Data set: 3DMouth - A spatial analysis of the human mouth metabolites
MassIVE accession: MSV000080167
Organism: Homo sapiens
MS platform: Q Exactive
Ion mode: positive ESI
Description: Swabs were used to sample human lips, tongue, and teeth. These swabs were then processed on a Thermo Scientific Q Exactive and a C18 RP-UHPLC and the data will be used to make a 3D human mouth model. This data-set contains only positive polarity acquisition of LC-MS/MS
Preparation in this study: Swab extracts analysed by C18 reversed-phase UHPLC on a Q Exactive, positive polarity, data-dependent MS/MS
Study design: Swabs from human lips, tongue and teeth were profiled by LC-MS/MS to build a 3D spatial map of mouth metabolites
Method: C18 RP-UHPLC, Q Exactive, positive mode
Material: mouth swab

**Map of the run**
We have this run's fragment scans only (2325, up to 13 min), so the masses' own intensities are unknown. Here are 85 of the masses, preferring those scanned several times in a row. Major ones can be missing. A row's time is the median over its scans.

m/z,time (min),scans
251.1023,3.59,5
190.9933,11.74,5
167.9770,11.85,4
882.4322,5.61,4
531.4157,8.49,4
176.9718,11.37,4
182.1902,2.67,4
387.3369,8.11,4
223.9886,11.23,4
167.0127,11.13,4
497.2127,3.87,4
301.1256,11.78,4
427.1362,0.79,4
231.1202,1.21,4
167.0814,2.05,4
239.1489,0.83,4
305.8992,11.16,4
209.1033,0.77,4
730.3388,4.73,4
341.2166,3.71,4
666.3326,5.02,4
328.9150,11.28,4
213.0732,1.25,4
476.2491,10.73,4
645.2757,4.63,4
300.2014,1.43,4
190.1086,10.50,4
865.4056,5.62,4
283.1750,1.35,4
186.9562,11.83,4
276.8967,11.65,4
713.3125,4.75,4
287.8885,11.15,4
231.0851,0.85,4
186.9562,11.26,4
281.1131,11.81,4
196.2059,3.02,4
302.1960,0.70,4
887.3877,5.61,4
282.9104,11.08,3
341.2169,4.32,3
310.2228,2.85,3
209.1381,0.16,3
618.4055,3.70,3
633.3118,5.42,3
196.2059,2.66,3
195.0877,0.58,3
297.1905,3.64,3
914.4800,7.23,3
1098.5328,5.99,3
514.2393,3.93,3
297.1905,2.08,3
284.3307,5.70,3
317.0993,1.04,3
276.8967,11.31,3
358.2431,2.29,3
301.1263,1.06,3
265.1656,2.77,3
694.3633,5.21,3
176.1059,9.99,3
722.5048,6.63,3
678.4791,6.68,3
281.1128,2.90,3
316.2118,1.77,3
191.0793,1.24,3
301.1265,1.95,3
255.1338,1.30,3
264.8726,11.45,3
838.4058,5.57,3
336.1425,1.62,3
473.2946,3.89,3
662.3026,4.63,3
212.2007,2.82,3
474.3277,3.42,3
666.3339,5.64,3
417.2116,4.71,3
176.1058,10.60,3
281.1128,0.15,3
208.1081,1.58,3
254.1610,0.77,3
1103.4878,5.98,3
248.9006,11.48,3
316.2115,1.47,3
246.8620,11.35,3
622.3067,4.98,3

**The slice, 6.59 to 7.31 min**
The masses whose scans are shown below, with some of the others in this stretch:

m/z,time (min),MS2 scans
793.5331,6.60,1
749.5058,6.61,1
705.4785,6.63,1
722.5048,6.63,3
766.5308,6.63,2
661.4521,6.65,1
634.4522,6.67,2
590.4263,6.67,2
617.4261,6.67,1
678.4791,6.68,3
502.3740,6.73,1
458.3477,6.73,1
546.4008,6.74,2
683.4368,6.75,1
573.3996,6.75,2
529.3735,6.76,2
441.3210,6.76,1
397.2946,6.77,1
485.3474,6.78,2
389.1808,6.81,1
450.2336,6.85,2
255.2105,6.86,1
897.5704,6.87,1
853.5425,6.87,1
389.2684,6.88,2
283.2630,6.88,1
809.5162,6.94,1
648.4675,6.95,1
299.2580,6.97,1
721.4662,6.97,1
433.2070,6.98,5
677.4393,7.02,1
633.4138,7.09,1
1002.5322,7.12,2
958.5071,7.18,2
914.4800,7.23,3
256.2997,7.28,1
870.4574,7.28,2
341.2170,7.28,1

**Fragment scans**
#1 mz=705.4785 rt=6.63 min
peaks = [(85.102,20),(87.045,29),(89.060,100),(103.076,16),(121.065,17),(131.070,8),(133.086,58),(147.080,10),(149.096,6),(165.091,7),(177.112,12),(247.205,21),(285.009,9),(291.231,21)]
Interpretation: Tentatively CCCCCCCCCc1ccc(OCCOCCOCCOCCOCCOCCOCCOCCOCCOCCOCCO)cc1 or a related isomer (C37H68O12, [M+H]+). Likely class: Phenol ethers.
Peak assignments:
  85.102 C6H13+
  87.045 C4H7O2+
  89.060 C4H9O2+
  103.076 C5H11O2+
  121.065 C8H9O+
  131.070 C6H11O3+
  147.080 C10H11O+
  149.096 C10H13O+
  165.091 C10H13O2+
  177.112 C8H17O4+
  247.205 C17H27O+
  285.009 C7H9O12+
  291.231 C19H31O2+
Possible structures for C37H68O12 [M+H]+ (probability):
  CCCCCCCCCc1ccc(OCCOCCOCCOCCOCCOCCOCCOCCOCCOCCOCCO)cc1: 0.38
  CCCCCCC(C)(C)c1ccc(OCCOCCOCCOCCOCCOCCOCCOCCOCCOCCOCCO)cc1: 0.04
  CCC(C)CCC(CC)c1ccc(OCCOCCOCCOCCOCCOCCOCCOCCOCCOCCOCCO)cc1: 0.03
  other: 0.55

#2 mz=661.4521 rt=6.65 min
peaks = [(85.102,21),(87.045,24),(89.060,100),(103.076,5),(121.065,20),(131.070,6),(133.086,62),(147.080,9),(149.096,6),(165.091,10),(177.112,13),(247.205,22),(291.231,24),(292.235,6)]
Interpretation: Tentatively CCCCCCCCCc1ccc(OCCOCCOCCOCCOCCOCCOCCOCCOCCOCCO)cc1 or a related isomer (C35H64O11, [M+H]+). Likely class: Phenol ethers.
Peak assignments:
  85.102 C6H13+
  87.045 C4H7O2+
  89.060 C4H9O2+
  103.076 C5H11O2+
  121.065 C8H9O+
  131.070 C6H11O3+
  147.080 C10H11O+
  149.096 C10H13O+
  165.091 C10H13O2+
  177.112 C8H17O4+
  247.205 C17H27O+
  291.231 C19H31O2+
Possible structures for C35H64O11 [M+H]+ (probability):
  CCCCCCCCCc1ccc(OCCOCCOCCOCCOCCOCCOCCOCCOCCOCCO)cc1: 0.28
  CC(C)C(C)CC(C)(C)c1ccc(OCCOCCOCCOCCOCCOCCOCCOCCOCCOCCO)cc1: 0.07
  CCCCCCC(C)(C)c1ccc(OCCOCCOCCOCCOCCOCCOCCOCCOCCOCCO)cc1: 0.03
  CCC(C)CCC(CC)c1ccc(OCCOCCOCCOCCOCCOCCOCCOCCOCCOCCO)cc1: 0.03
  CC(C)CCCCCCc1ccc(OCCOCCOCCOCCOCCOCCOCCOCCOCCOCCO)cc1: 0.03
  other: 0.56

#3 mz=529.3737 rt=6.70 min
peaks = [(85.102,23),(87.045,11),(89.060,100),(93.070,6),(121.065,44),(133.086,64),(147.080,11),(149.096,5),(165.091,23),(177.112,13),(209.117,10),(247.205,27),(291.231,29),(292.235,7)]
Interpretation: C29H53O8+; most likely C29H52O8 as [M+H]+. No structure assigned.
Peak assignments:
  85.102 C6H13+
  87.045 C4H7O2+
  93.070 C7H9+
  121.065 C8H9O+
  147.080 C10H11O+
  149.096 C10H13O+
  165.091 C10H13O2+
  209.117 C12H17O3+
  247.205 C17H27O+
  291.231 C19H31O2+
Possible structures for C29H52O8 [M+H]+ (probability):
  CCCCCCCCCc1ccc(OCCOCCOCCOCCOCCOCCOCCO)cc1: 0.22
  CCCCCCC(C)(C)c1ccc(OCCOCCOCCOCCOCCOCCOCCO)cc1: 0.15
  other: 0.63

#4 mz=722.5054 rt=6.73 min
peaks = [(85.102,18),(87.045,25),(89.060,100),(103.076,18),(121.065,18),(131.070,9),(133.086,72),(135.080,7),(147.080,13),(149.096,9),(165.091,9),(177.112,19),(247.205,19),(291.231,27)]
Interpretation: Comes out with scan 1, and the two masses fit one molecule, C37H68O12, as [M+H]+ there and [M+NH4]+ here. Tentatively CCCCCCCCCc1ccc(OCCOCCOCCOCCOCCOCCOCCOCCOCCOCCOCCO)cc1 or a related isomer (C37H68O12, [M+NH4]+). Likely class: Phenol ethers.
Peak assignments:
  85.102 C6H13+
  87.045 C4H7O2+
  89.060 C4H9O2+
  103.076 C5H11O2+
  121.065 C8H9O+
  131.070 C6H11O3+
  135.080 C9H11O+
  147.080 C10H11O+
  149.096 C10H13O+
  165.091 C10H13O2+
  177.112 C8H17O4+
  247.205 C17H27O+
  291.231 C19H31O2+
Possible structures for C37H68O12 [M+NH4]+ (probability):
  CCCCCCCCCc1ccc(OCCOCCOCCOCCOCCOCCOCCOCCOCCOCCOCCO)cc1: 0.34
  CCCCCCC(C)(C)c1ccc(OCCOCCOCCOCCOCCOCCOCCOCCOCCOCCOCCO)cc1: 0.09
  CCC(C)CCC(CC)c1ccc(OCCOCCOCCOCCOCCOCCOCCOCCOCCOCCOCCO)cc1: 0.04
  other: 0.53

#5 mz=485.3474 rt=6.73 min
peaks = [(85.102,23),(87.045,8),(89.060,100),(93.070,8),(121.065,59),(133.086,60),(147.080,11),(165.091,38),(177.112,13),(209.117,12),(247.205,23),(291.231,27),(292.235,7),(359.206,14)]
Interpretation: Tentatively CCCCCCCCCc1ccc(OCCOCCOCCOCCOCCOCCO)cc1 or a related isomer (C27H48O7, [M+H]+). Likely class: Benzene and substituted derivatives.
Peak assignments:
  85.102 C6H13+
  87.045 C4H7O2+
  93.070 C7H9+
  121.065 C8H9O+
  147.080 C10H11O+
  165.091 C10H13O2+
  209.117 C12H17O3+
  247.205 C17H27O+
  291.231 C19H31O2+
  359.206 C18H31O7+
Possible structures for C27H48O7 [M+H]+ (probability):
  CCCCCCCCCc1ccc(OCCOCCOCCOCCOCCOCCO)cc1: 0.12
  CCCCCCC(C)(C)c1ccc(OCCOCCOCCOCCOCCOCCO)cc1: 0.12
  other: 0.76

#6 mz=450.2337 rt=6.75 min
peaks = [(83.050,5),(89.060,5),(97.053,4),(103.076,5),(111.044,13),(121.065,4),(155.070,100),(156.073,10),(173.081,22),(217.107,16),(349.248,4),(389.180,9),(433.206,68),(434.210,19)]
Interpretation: [M+NH4]+ of C20H32O10, probably 1,4,7,14,17,20-hexaoxacyclohexacosane-8,13,21,26-tetrone, O=C1CCCCC(=O)OCCOCCOC(=O)CCCCC(=O)OCCOCCO1. Likely class: Carboxylic acids and derivatives.
Peak assignments:
  83.050 C5H7O+
  89.060 C4H9O2+
  103.076 C5H11O2+
  111.044 C6H7O2+
  121.065 C8H9O+
  173.081 C8H13O4+
  217.107 C10H17O5+
  389.180 C18H29O9+ (loss of C2H7NO)
  433.206 C20H33O10+ (loss of NH3)
Possible structures for C20H32O10 [M+NH4]+ (probability):
  1,4,7,14,17,20-hexaoxacyclohexacosane-8,13,21,26-tetrone, O=C1CCCCC(=O)OCCOCCOC(=O)CCCCC(=O)OCCOCCO1: 0.73
  other: 0.27

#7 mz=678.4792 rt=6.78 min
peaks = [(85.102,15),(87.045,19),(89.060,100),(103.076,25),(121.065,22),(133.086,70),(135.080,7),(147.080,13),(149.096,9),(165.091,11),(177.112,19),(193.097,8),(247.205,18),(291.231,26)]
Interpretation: Comes out with scan 2, and the two masses fit one molecule, C35H64O11, as [M+H]+ there and [M+NH4]+ here. Tentatively CCCCCCCCCc1ccc(OCCOCCOCCOCCOCCOCCOCCOCCOCCOCCO)cc1 or a related isomer (C35H64O11, [M+NH4]+).
Peak assignments:
  85.102 C6H13+
  87.045 C4H7O2+
  89.060 C4H9O2+
  103.076 C5H11O2+
  121.065 C8H9O+
  135.080 C9H11O+
  147.080 C10H11O+
  149.096 C10H13O+
  165.091 C10H13O2+
  177.112 C8H17O4+
  247.205 C17H27O+
  291.231 C19H31O2+
Possible structures for C35H64O11 [M+NH4]+ (probability):
  CCCCCCCCCc1ccc(OCCOCCOCCOCCOCCOCCOCCOCCOCCOCCO)cc1: 0.18
  CCCCCCC(C)(C)c1ccc(OCCOCCOCCOCCOCCOCCOCCOCCOCCOCCO)cc1: 0.14
  CC(C)CC(C)CC(C)c1ccc(OCCOCCOCCOCCOCCOCCOCCOCCOCCOCCO)cc1: 0.06
  other: 0.62

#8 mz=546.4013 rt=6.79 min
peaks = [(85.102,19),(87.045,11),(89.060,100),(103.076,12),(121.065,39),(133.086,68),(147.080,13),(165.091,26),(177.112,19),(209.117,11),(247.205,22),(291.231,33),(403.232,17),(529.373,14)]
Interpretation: Appears at about the same time as scan 3, and the two masses fit one molecule, C29H52O8, as [M+H]+ there and [M+NH4]+ here. Tentatively CCCCCCCCCc1ccc(OCCOCCOCCOCCOCCOCCOCCO)cc1 or a related isomer (C29H52O8, [M+NH4]+). Likely class: Benzene and substituted derivatives.
Peak assignments:
  85.102 C6H13+
  87.045 C4H7O2+
  103.076 C5H11O2+
  121.065 C8H9O+
  147.080 C10H11O+
  165.091 C10H13O2+
  209.117 C12H17O3+
  247.205 C17H27O+
  291.231 C19H31O2+
  403.232 C20H35O8+
  529.373 C29H53O8+ (loss of NH3)
Possible structures for C29H52O8 [M+NH4]+ (probability):
  CCCCCCCCCc1ccc(OCCOCCOCCOCCOCCOCCOCCO)cc1: 0.22
  CCCCCCC(C)(C)c1ccc(OCCOCCOCCOCCOCCOCCOCCO)cc1: 0.18
  other: 0.60

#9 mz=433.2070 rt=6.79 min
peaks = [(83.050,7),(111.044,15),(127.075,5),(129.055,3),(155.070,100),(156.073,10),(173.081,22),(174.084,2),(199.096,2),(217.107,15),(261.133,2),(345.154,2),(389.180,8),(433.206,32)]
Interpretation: [M+H]+ of C20H32O10; best candidate, uncertain: 1,4,7,14,17,20-hexaoxacyclohexacosane-8,13,21,26-tetrone, O=C1CCCCC(=O)OCCOCCOC(=O)CCCCC(=O)OCCOCCO1. Likely class: Carboxylic acids and derivatives.
Peak assignments:
  83.050 C5H7O+
  111.044 C6H7O2+
  127.075 C7H11O2+
  173.081 C8H13O4+
  217.107 C10H17O5+
  389.180 C18H29O9+ (loss of C2H4O)
  433.206 precursor
Possible structures for C20H32O10 [M+H]+ (probability):
  1,4,7,14,17,20-hexaoxacyclohexacosane-8,13,21,26-tetrone, O=C1CCCCC(=O)OCCOCCOC(=O)CCCCC(=O)OCCOCCO1: 0.67
  other: 0.33

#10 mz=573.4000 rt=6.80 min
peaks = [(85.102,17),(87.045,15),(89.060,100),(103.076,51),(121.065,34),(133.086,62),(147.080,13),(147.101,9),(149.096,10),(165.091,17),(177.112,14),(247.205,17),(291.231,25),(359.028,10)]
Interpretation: Tentatively CCCCCCCCCc1ccc(OCCOCCOCCOCCOCCOCCOCCOCCO)cc1 or a related isomer (C31H56O9, [M+H]+). Likely class: Phenol ethers.
Peak assignments:
  85.102 C6H13+
  87.045 C4H7O2+
  103.076 C5H11O2+
  121.065 C8H9O+
  147.080 C10H11O+
  147.101 C7H15O3+
  149.096 C10H13O+
  165.091 C10H13O2+
  247.205 C17H27O+
  291.231 C19H31O2+
Possible structures for C31H56O9 [M+H]+ (probability):
  CCCCCCCCCc1ccc(OCCOCCOCCOCCOCCOCCOCCOCCO)cc1: 0.25
  CCCCCCC(C)(C)c1ccc(OCCOCCOCCOCCOCCOCCOCCOCCO)cc1: 0.06
  CCC(C)CCC(CC)c1ccc(OCCOCCOCCOCCOCCOCCOCCOCCO)cc1: 0.03
  other: 0.66

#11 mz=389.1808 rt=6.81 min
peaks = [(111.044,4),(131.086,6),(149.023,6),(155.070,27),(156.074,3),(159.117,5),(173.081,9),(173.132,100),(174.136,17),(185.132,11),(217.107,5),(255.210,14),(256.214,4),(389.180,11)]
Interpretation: [M+H]+ of C18H28O9; best candidate, uncertain: 1,4,7,14,17-pentaoxacyclotricosane-8,13,18,23-tetrone, O=C1CCCCC(=O)OCCOC(=O)CCCCC(=O)OCCOCCO1. This scan alone may not settle the call.
Peak assignments:
  111.044 C6H7O2+
  131.086 C10H11+
  149.023 C8H5O3+
  159.117 C12H15+
  173.081 C8H13O4+
  173.132 C13H17+
  185.132 C14H17+
  217.107 C10H17O5+
  389.180 precursor
Possible structures for C18H28O9 [M+H]+ (probability):
  1,4,7,14,17-pentaoxacyclotricosane-8,13,18,23-tetrone, O=C1CCCCC(=O)OCCOC(=O)CCCCC(=O)OCCOCCO1: 0.50
  other: 0.50

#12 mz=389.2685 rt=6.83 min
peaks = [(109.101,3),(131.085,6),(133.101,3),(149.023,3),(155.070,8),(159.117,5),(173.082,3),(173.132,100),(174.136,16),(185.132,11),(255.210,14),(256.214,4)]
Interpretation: [M+H]+ of C24H36O4; best candidate, uncertain: CC(C)c1ccc2c(c1)CCC1C(C)(C(=O)OCCOCCO)CCCC21C. Likely class: Prenol lipids.
Peak assignments:
  131.085 C10H11+
  159.117 C12H15+
  173.132 C13H17+
  185.132 C14H17+
  255.210 C19H27+
Possible structures for C24H36O4 [M+H]+ (probability):
  CC(C)c1ccc2c(c1)CCC1C(C)(C(=O)OCCOCCO)CCCC21C: 0.52
  CC(C)c1ccc2c(c1)CCC1CC(C)(C(=O)OCCOCCO)CCC21C: 0.04
  other: 0.44

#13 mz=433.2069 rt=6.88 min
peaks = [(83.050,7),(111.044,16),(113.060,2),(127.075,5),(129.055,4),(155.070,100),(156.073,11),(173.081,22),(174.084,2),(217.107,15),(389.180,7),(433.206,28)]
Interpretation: [M+H]+ of C20H32O10; best candidate, uncertain: 1,4,7,14,17,20-hexaoxacyclohexacosane-8,13,21,26-tetrone, O=C1CCCCC(=O)OCCOCCOC(=O)CCCCC(=O)OCCOCCO1. Likely class: Carboxylic acids and derivatives.
Peak assignments:
  83.050 C5H7O+
  111.044 C6H7O2+
  127.075 C7H11O2+
  173.081 C8H13O4+
  217.107 C10H17O5+
  389.180 C18H29O9+ (loss of C2H4O)
  433.206 precursor
Possible structures for C20H32O10 [M+H]+ (probability):
  1,4,7,14,17,20-hexaoxacyclohexacosane-8,13,21,26-tetrone, O=C1CCCCC(=O)OCCOCCOC(=O)CCCCC(=O)OCCOCCO1: 0.67
  other: 0.33

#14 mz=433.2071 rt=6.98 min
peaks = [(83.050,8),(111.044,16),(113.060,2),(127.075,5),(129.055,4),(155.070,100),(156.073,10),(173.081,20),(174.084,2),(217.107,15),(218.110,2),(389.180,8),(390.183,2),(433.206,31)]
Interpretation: [M+H]+ of C20H32O10; best candidate, uncertain: 1,4,7,14,17,20-hexaoxacyclohexacosane-8,13,21,26-tetrone, O=C1CCCCC(=O)OCCOCCOC(=O)CCCCC(=O)OCCOCCO1. Likely class: Carboxylic acids and derivatives.
Peak assignments:
  83.050 C5H7O+
  111.044 C6H7O2+
  127.075 C7H11O2+
  173.081 C8H13O4+
  217.107 C10H17O5+
  389.180 C18H29O9+ (loss of C2H4O)
  433.206 precursor
Possible structures for C20H32O10 [M+H]+ (probability):
  1,4,7,14,17,20-hexaoxacyclohexacosane-8,13,21,26-tetrone, O=C1CCCCC(=O)OCCOCCOC(=O)CCCCC(=O)OCCOCCO1: 0.67
  other: 0.33

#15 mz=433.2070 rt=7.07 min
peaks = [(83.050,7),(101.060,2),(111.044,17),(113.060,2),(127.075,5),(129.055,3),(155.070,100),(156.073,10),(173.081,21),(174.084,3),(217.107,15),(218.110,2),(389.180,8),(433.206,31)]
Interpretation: [M+H]+ of C20H32O10; best candidate, uncertain: 1,4,7,14,17,20-hexaoxacyclohexacosane-8,13,21,26-tetrone, O=C1CCCCC(=O)OCCOCCOC(=O)CCCCC(=O)OCCOCCO1. Likely class: Carboxylic acids and derivatives.
Peak assignments:
  83.050 C5H7O+
  111.044 C6H7O2+
  127.075 C7H11O2+
  173.081 C8H13O4+
  217.107 C10H17O5+
  389.180 C18H29O9+ (loss of C2H4O)
  433.206 precursor
Possible structures for C20H32O10 [M+H]+ (probability):
  1,4,7,14,17,20-hexaoxacyclohexacosane-8,13,21,26-tetrone, O=C1CCCCC(=O)OCCOCCOC(=O)CCCCC(=O)OCCOCCO1: 0.67
  other: 0.33

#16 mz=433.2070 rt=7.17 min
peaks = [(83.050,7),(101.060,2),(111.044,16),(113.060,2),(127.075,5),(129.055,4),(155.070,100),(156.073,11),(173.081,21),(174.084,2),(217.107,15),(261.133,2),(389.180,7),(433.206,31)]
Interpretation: [M+H]+ of C20H32O10; best candidate, uncertain: 1,4,7,14,17,20-hexaoxacyclohexacosane-8,13,21,26-tetrone, O=C1CCCCC(=O)OCCOCCOC(=O)CCCCC(=O)OCCOCCO1. Likely class: Carboxylic acids and derivatives.
Peak assignments:
  83.050 C5H7O+
  111.044 C6H7O2+
  127.075 C7H11O2+
  173.081 C8H13O4+
  217.107 C10H17O5+
  389.180 C18H29O9+ (loss of C2H4O)
  433.206 precursor
Possible structures for C20H32O10 [M+H]+ (probability):
  1,4,7,14,17,20-hexaoxacyclohexacosane-8,13,21,26-tetrone, O=C1CCCCC(=O)OCCOCCOC(=O)CCCCC(=O)OCCOCCO1: 0.67
  other: 0.33

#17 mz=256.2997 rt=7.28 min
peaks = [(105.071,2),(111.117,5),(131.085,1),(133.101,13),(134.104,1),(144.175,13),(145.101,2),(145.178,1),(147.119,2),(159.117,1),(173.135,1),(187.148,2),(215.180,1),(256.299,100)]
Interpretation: Composition C17H38N+; not identified further.

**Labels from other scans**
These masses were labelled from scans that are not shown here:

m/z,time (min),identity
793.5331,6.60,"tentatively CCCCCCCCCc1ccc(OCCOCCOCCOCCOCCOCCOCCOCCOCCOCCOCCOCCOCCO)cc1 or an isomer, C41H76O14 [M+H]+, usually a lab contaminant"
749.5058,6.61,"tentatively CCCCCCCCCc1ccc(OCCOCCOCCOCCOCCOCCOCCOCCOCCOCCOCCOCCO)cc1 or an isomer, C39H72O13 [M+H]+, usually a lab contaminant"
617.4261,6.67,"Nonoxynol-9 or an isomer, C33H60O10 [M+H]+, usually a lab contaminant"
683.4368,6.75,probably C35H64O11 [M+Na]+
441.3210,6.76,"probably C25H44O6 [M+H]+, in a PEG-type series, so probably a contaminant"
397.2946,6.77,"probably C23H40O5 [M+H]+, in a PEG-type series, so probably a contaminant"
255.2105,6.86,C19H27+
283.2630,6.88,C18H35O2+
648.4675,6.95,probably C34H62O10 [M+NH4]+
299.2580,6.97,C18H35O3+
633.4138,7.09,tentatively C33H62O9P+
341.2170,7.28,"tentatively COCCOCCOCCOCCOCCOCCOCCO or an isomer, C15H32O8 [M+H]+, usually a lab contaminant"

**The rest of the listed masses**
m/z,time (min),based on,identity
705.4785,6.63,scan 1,"tentatively CCCCCCCCCc1ccc(OCCOCCOCCOCCOCCOCCOCCOCCOCCOCCOCCO)cc1 or an isomer, C37H68O12 [M+H]+, usually a lab contaminant"
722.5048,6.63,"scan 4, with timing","probably [M+NH4]+ of the molecule that gives 705.4785 (C37H68O12), usually a lab contaminant"
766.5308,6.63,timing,"probably [M+NH4]+ of the molecule that gives 749.5058 (C39H72O13), usually a lab contaminant"
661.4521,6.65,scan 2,"tentatively CCCCCCCCCc1ccc(OCCOCCOCCOCCOCCOCCOCCOCCOCCOCCO)cc1 or an isomer, C35H64O11 [M+H]+, usually a lab contaminant"
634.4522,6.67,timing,"probably [M+NH4]+ of the molecule that gives 617.4261 (Nonoxynol-9 or an isomer), usually a lab contaminant"
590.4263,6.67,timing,"probably [M+NH4]+ of the molecule that gives 573.3996 (tentatively CCCCCCCCCc1ccc(OCCOCCOCCOCCOCCOCCOCCOCCO)cc1 or an isomer), usually a lab contaminant"
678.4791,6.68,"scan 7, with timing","probably [M+NH4]+ of the molecule that gives 661.4521 (C35H64O11), usually a lab contaminant"
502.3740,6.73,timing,"probably [M+NH4]+ of the molecule that gives 485.3474 (tentatively CCCCCCCCCc1ccc(OCCOCCOCCOCCOCCOCCO)cc1 or an isomer), usually a lab contaminant"
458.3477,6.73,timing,"probably [M+NH4]+ of the molecule that gives 441.3210 (C25H44O6), in a PEG-type series, so probably a contaminant"
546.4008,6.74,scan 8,"tentatively CCCCCCCCCc1ccc(OCCOCCOCCOCCOCCOCCOCCO)cc1 or an isomer, C29H52O8 [M+NH4]+, usually a lab contaminant"
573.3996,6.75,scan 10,"tentatively CCCCCCCCCc1ccc(OCCOCCOCCOCCOCCOCCOCCOCCO)cc1 or an isomer, C31H56O9 [M+H]+, usually a lab contaminant"
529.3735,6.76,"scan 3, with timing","probably [M+H]+ of the molecule that gives 546.4008 (tentatively CCCCCCCCCc1ccc(OCCOCCOCCOCCOCCOCCOCCO)cc1 or an isomer), usually a lab contaminant"
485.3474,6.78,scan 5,"tentatively CCCCCCCCCc1ccc(OCCOCCOCCOCCOCCOCCO)cc1 or an isomer, C27H48O7 [M+H]+, usually a lab contaminant"
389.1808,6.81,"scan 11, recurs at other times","tentatively 1,4,7,14,17-pentaoxacyclotricosane-8,13,18,23-tetrone, C18H28O9 [M+H]+, usually a lab contaminant (perhaps background, or a peak's tail)"
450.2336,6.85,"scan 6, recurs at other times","likely 1,4,7,14,17,20-hexaoxacyclohexacosane-8,13,21,26-tetrone, C20H32O10 [M+NH4]+, usually a lab contaminant (perhaps background, or a peak's tail)"
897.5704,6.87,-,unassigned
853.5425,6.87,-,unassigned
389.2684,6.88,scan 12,"tentatively CC(C)c1ccc2c(c1)CCC1C(C)(C(=O)OCCOCCO)CCCC21C, C24H36O4 [M+H]+"
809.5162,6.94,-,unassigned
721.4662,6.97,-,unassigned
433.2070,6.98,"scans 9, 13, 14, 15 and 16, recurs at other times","tentatively 1,4,7,14,17,20-hexaoxacyclohexacosane-8,13,21,26-tetrone, C20H32O10 [M+H]+, usually a lab contaminant (perhaps background, or a peak's tail)"
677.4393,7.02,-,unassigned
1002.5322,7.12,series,"probably a PEG-type polymer or detergent, one of a series with steps of C2H4O"
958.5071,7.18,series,"probably a PEG-type polymer or detergent, one of a series with steps of C2H4O"
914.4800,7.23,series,"probably a PEG-type polymer or detergent, one of a series with steps of C2H4O"
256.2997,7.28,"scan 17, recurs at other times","probably C17H38N+ (perhaps background, or a peak's tail)"
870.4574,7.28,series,"probably a PEG-type polymer or detergent, one of a series with steps of C2H4O"

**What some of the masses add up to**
- At 6.61 min, 2 masses probably come from one molecule, tentatively CCCCCCCCCc1ccc(OCCOCCOCCOCCOCCOCCOCCOCCOCCOCCOCCOCCO)cc1 or an isomer (C39H72O13), usually a lab contaminant: 749.5058 [M+H]+ and 766.5308 [M+NH4]+.
- At 6.63 min, 2 masses probably come from one molecule, tentatively CCCCCCCCCc1ccc(OCCOCCOCCOCCOCCOCCOCCOCCOCCOCCOCCO)cc1 or an isomer (C37H68O12), usually a lab contaminant: 705.4785 [M+H]+ and 722.5048 [M+NH4]+.
- At 6.65 min, 2 masses probably come from one molecule, tentatively CCCCCCCCCc1ccc(OCCOCCOCCOCCOCCOCCOCCOCCOCCOCCO)cc1 or an isomer (C35H64O11), usually a lab contaminant: 661.4521 [M+H]+ and 678.4791 [M+NH4]+.
- At 6.67 min, 2 masses probably come from one molecule, Nonoxynol-9 or an isomer (C33H60O10), usually a lab contaminant: 617.4261 [M+H]+ and 634.4522 [M+NH4]+.
- At 6.74 min, 2 masses probably come from one molecule, tentatively CCCCCCCCCc1ccc(OCCOCCOCCOCCOCCOCCOCCO)cc1 or an isomer (C29H52O8), usually a lab contaminant: 546.4008 [M+NH4]+ and 529.3735 [M+H]+.
- At 6.75 min, 2 masses probably come from one molecule, tentatively CCCCCCCCCc1ccc(OCCOCCOCCOCCOCCOCCOCCOCCO)cc1 or an isomer (C31H56O9), usually a lab contaminant: 573.3996 [M+H]+ and 590.4263 [M+NH4]+.
- At 6.76 min, 2 masses probably come from one molecule, C25H44O6, in a PEG-type series, so probably a contaminant: 441.3210 [M+H]+ and 458.3477 [M+NH4]+.
- At 6.78 min, 2 masses probably come from one molecule, tentatively CCCCCCCCCc1ccc(OCCOCCOCCOCCOCCOCCO)cc1 or an isomer (C27H48O7), usually a lab contaminant: 485.3474 [M+H]+ and 502.3740 [M+NH4]+.